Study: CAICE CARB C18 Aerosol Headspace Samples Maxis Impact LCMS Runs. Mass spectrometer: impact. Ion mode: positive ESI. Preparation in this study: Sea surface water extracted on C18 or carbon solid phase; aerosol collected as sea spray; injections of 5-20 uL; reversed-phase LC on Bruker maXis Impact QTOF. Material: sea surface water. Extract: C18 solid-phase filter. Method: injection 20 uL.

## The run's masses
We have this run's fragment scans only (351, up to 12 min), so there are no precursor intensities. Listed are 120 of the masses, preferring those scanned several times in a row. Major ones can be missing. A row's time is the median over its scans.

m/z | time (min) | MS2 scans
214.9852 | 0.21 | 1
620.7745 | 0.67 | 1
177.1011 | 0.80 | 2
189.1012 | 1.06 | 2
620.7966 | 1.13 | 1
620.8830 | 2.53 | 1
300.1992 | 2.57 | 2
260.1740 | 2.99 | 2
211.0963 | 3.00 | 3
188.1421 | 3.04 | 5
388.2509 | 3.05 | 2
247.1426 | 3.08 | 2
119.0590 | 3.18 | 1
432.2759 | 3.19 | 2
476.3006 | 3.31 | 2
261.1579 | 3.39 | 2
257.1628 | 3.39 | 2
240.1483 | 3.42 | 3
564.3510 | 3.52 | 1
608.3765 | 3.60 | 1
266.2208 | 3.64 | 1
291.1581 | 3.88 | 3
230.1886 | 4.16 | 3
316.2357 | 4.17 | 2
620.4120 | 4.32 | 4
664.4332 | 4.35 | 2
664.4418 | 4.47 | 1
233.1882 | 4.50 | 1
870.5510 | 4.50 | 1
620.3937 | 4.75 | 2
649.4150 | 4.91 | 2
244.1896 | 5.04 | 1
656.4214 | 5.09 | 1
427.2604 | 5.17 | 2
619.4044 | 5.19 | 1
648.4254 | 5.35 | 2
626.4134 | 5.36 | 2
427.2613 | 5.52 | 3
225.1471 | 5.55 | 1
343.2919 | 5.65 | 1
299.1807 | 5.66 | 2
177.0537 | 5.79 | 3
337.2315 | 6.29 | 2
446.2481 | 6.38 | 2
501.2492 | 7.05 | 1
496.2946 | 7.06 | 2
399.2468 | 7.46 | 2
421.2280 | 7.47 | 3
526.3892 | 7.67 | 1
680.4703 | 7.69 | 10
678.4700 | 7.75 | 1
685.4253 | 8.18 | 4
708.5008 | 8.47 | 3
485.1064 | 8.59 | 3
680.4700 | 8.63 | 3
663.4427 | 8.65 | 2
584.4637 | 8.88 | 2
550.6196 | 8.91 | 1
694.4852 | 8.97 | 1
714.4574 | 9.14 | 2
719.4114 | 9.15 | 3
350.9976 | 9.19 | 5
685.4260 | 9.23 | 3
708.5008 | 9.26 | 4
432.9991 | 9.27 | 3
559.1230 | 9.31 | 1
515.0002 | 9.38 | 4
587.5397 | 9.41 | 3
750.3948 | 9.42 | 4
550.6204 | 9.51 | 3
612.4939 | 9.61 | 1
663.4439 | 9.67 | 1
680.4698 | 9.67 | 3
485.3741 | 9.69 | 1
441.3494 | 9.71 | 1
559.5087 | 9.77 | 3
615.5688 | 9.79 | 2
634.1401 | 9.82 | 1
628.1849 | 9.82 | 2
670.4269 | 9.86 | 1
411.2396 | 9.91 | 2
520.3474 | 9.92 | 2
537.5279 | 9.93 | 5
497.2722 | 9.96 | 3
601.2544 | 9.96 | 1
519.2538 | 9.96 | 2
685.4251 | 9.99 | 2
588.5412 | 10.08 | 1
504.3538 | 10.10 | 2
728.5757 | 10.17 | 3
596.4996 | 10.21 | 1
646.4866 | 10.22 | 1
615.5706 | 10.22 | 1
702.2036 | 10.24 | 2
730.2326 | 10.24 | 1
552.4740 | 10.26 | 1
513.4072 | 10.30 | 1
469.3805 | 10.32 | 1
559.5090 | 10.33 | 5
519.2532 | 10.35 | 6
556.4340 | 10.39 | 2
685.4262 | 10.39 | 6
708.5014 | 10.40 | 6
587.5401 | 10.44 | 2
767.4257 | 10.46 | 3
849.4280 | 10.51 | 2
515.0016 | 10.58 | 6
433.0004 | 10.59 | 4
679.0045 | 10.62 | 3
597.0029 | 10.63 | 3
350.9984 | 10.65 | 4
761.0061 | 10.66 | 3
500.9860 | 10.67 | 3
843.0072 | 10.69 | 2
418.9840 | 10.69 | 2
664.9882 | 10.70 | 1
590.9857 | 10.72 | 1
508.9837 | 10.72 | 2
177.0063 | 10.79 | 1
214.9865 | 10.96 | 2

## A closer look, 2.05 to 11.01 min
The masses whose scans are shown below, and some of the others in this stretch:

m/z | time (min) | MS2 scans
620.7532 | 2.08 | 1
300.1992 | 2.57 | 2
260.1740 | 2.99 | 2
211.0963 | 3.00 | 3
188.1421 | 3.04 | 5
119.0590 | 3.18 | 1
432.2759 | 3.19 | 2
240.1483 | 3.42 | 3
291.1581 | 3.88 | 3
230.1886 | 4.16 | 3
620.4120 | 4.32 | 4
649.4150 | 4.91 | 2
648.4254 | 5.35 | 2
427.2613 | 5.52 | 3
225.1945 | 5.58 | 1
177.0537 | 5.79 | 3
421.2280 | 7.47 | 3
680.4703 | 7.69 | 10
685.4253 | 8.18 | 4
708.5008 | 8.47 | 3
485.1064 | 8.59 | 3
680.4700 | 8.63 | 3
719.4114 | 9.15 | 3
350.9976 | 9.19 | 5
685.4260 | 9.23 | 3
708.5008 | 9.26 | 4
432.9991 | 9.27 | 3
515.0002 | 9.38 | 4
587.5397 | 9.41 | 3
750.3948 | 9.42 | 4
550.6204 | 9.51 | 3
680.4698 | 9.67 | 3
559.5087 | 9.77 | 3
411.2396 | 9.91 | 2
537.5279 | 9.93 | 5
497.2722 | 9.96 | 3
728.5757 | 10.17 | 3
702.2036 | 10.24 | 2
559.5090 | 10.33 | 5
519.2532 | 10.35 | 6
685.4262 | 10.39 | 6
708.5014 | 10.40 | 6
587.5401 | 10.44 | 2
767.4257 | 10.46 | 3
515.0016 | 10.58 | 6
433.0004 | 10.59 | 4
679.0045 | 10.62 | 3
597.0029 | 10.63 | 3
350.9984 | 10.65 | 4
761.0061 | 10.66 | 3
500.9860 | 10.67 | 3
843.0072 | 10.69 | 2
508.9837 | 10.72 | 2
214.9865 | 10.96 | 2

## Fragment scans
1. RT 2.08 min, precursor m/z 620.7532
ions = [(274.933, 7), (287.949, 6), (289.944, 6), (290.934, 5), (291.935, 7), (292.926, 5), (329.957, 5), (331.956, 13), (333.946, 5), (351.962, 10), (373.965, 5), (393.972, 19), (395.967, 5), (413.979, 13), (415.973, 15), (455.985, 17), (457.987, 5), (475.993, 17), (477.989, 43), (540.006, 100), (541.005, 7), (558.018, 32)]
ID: Reads as inorganic or metal-containing ion.

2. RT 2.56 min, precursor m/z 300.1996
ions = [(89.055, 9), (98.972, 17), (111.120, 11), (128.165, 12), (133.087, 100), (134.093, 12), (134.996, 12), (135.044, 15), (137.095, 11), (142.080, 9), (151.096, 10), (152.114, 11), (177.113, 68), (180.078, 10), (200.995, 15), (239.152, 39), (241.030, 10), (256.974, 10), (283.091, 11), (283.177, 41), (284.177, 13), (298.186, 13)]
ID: The ion is C12H30NO7+. A better scan would help confirm this.

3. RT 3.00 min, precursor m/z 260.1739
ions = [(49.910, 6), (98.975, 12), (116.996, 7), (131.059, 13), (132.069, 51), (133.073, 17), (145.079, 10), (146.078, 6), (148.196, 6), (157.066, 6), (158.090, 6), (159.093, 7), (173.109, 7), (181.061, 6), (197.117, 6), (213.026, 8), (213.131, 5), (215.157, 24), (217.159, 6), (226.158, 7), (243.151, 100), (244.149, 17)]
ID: Formula candidates: C15H22N3O+, score 0.91. Top candidate: [M+H]+ of C15H21N3O. If C15H22N3O+: peaks explained: 243.151 C15H19N2O+, 215.157 C14H19N2+, 159.093 C10H11N2+, 157.066 C11H9O+, 131.059 C8H7N2+.

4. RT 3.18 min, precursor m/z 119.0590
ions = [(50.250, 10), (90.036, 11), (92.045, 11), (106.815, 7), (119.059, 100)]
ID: Best ion formula, uncertain: C7H7N2+. Possibly formed in the source.

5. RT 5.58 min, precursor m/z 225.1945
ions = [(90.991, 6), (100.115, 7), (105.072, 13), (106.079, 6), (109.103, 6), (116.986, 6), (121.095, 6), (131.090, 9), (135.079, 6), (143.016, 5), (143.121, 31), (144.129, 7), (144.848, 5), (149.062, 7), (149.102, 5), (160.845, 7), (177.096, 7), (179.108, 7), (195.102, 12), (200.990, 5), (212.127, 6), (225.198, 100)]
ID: Best ion formula, uncertain: C13H25N2O+.

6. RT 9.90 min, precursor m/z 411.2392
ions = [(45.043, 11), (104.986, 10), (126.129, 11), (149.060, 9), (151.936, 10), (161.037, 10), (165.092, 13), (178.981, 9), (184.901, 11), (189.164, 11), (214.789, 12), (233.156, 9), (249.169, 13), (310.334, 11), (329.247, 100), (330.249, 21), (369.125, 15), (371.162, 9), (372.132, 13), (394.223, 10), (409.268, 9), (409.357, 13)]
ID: Small ions: 126.129 C8H16N+.

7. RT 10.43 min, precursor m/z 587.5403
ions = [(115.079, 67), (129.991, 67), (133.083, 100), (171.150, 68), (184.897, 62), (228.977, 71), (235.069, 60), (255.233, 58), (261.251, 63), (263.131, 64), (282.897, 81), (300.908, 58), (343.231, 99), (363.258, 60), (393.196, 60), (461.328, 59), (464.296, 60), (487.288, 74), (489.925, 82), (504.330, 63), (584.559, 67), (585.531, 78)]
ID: Best ion formula, uncertain: C36H72N2NaO2+. Another ion of the same compound would help confirm this.

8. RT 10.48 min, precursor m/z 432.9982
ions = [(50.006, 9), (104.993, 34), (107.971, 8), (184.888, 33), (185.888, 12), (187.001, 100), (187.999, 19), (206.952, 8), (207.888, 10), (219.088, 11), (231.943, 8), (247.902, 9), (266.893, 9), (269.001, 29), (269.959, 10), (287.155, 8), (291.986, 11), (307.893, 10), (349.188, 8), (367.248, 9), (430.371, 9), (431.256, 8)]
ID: Reads as salt cluster ion (C10H15O10Na6+). A better scan would help confirm this.

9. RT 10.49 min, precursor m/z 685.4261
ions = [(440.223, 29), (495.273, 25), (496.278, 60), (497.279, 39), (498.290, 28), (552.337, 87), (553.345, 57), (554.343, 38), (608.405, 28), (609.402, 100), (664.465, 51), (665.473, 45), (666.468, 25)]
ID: Best ion formula, uncertain: C42H63NaO4P+. Another ion of the same compound would help confirm this.

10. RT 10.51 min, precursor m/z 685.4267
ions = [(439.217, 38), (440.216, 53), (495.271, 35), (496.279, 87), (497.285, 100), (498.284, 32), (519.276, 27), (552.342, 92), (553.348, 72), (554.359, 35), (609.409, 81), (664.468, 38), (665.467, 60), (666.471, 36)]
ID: Tentatively Tris(2,4-di-tert-butylphenyl)phosphate, CC(C)(C)c1ccc(OP(=O)(Oc2ccc(C(C)(C)C)cc2C(C)(C)C)Oc2ccc(C(C)(C)C)cc2C(C)(C)C)c(C(C)(C)C)c1 or a related isomer (C42H63O4P, [M+Na]+). Another ion of the same compound would help confirm this.
Assigned peaks: 495.271 C30H40O4P+

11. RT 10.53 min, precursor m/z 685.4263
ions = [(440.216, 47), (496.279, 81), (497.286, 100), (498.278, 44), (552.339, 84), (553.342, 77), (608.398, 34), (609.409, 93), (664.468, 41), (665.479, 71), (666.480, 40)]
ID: Best ion formula, uncertain: C42H63NaO4P+. Another ion of the same compound would help confirm this.
Assigned peaks: 497.286 C30H42O4P+

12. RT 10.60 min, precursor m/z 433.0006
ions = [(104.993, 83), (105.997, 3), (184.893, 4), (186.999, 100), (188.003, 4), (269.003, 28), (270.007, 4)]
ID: Reads as salt cluster ion (C10H15O10Na6+). A better scan would help confirm this.

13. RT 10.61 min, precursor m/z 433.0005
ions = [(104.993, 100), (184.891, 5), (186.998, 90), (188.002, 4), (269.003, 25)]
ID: Reads as salt cluster ion (C10H15O10Na6+). A better scan would help confirm this.

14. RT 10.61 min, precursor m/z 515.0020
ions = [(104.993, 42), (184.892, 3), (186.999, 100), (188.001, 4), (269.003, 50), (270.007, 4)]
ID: Reads as salt cluster ion (C12H18O12Na7+).

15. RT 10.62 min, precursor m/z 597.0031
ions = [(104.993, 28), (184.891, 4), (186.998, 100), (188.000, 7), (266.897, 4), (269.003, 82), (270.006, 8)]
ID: Reads as salt cluster ion (C14H21O14Na8+). A better scan would help confirm this.

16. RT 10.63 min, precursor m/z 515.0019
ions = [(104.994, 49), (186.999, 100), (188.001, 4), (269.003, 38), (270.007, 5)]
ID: Reads as salt cluster ion (C12H18O12Na7+).

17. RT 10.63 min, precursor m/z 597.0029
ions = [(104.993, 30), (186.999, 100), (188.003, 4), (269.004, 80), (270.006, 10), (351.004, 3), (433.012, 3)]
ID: Reads as salt cluster ion (C14H21O14Na8+). A better scan would help confirm this.

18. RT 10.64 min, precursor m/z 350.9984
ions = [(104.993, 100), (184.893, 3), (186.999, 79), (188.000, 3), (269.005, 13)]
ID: Reads as salt cluster ion (C8H12O8Na5+).

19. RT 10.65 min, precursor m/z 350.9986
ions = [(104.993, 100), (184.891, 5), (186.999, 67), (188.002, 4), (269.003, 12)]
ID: Reads as salt cluster ion (C8H12O8Na5+).

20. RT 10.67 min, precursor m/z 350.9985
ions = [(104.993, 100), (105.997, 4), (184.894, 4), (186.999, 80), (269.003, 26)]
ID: Reads as salt cluster ion (C8H12O8Na5+).

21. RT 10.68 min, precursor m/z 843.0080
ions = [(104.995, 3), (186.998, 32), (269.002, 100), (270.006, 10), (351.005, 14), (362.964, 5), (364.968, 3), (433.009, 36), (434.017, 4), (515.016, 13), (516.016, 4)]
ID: Reads as salt cluster ion (C20H30O20Na11+). A better scan would help confirm this.

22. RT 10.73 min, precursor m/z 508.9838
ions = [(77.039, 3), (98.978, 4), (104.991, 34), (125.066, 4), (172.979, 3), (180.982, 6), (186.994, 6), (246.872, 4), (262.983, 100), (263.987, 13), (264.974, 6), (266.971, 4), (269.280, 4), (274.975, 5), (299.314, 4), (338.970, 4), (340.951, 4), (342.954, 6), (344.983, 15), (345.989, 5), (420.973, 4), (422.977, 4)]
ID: Reads as inorganic or metal-containing ion.

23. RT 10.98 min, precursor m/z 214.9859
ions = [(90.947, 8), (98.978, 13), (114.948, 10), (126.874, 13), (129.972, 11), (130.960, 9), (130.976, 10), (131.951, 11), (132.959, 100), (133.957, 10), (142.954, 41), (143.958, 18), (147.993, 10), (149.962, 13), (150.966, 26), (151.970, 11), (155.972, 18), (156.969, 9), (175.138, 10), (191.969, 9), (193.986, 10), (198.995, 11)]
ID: Reads as inorganic or metal-containing ion. A better scan would help confirm this.

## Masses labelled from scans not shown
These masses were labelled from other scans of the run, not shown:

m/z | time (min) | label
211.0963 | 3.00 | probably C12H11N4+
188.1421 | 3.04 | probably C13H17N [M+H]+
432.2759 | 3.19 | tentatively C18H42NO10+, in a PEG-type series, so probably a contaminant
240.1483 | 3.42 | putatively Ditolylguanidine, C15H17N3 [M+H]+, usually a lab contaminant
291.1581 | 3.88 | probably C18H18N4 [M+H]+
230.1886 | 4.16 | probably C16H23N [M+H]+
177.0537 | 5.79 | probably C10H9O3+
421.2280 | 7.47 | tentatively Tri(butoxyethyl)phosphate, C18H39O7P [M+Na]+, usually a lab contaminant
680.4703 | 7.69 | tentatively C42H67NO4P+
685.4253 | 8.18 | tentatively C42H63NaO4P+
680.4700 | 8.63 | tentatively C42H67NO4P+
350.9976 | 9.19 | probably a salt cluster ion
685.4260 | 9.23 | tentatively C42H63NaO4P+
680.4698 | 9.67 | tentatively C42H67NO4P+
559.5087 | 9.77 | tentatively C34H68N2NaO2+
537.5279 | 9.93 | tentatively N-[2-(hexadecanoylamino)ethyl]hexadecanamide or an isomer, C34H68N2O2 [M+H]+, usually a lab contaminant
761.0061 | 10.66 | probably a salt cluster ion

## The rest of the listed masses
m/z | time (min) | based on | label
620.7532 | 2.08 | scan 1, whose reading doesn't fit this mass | not assigned
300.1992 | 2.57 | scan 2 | probably C12H30NO7+, in a PEG-type series, so probably a contaminant
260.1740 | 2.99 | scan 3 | not assigned
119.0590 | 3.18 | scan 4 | tentatively C7H7N2+
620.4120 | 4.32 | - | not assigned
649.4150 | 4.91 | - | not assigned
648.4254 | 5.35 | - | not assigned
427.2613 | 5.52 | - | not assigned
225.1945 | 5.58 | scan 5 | tentatively C13H25N2O+
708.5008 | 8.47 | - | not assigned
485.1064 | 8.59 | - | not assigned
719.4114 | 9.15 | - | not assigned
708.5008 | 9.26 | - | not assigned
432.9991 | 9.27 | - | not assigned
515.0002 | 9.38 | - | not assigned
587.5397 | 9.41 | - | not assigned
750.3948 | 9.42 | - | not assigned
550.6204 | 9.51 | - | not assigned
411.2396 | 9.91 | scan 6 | not assigned
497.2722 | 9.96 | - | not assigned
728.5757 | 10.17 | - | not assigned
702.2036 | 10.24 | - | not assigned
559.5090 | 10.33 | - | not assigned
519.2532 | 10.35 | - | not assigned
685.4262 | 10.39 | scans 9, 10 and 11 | tentatively Tris(2,4-di-tert-butylphenyl)phosphate or an isomer, C42H63O4P [M+Na]+, usually a lab contaminant
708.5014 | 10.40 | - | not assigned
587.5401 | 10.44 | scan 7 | tentatively C36H72N2NaO2+
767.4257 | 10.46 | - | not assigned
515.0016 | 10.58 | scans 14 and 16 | probably a salt cluster ion
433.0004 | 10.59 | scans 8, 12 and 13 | probably a salt cluster ion
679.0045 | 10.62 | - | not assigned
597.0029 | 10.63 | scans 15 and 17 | probably a salt cluster ion
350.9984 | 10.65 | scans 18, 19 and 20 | probably a salt cluster ion
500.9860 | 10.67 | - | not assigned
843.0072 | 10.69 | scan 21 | probably a salt cluster ion
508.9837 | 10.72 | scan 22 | probably an inorganic or metal-containing ion
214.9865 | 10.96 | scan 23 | probably an inorganic or metal-containing ion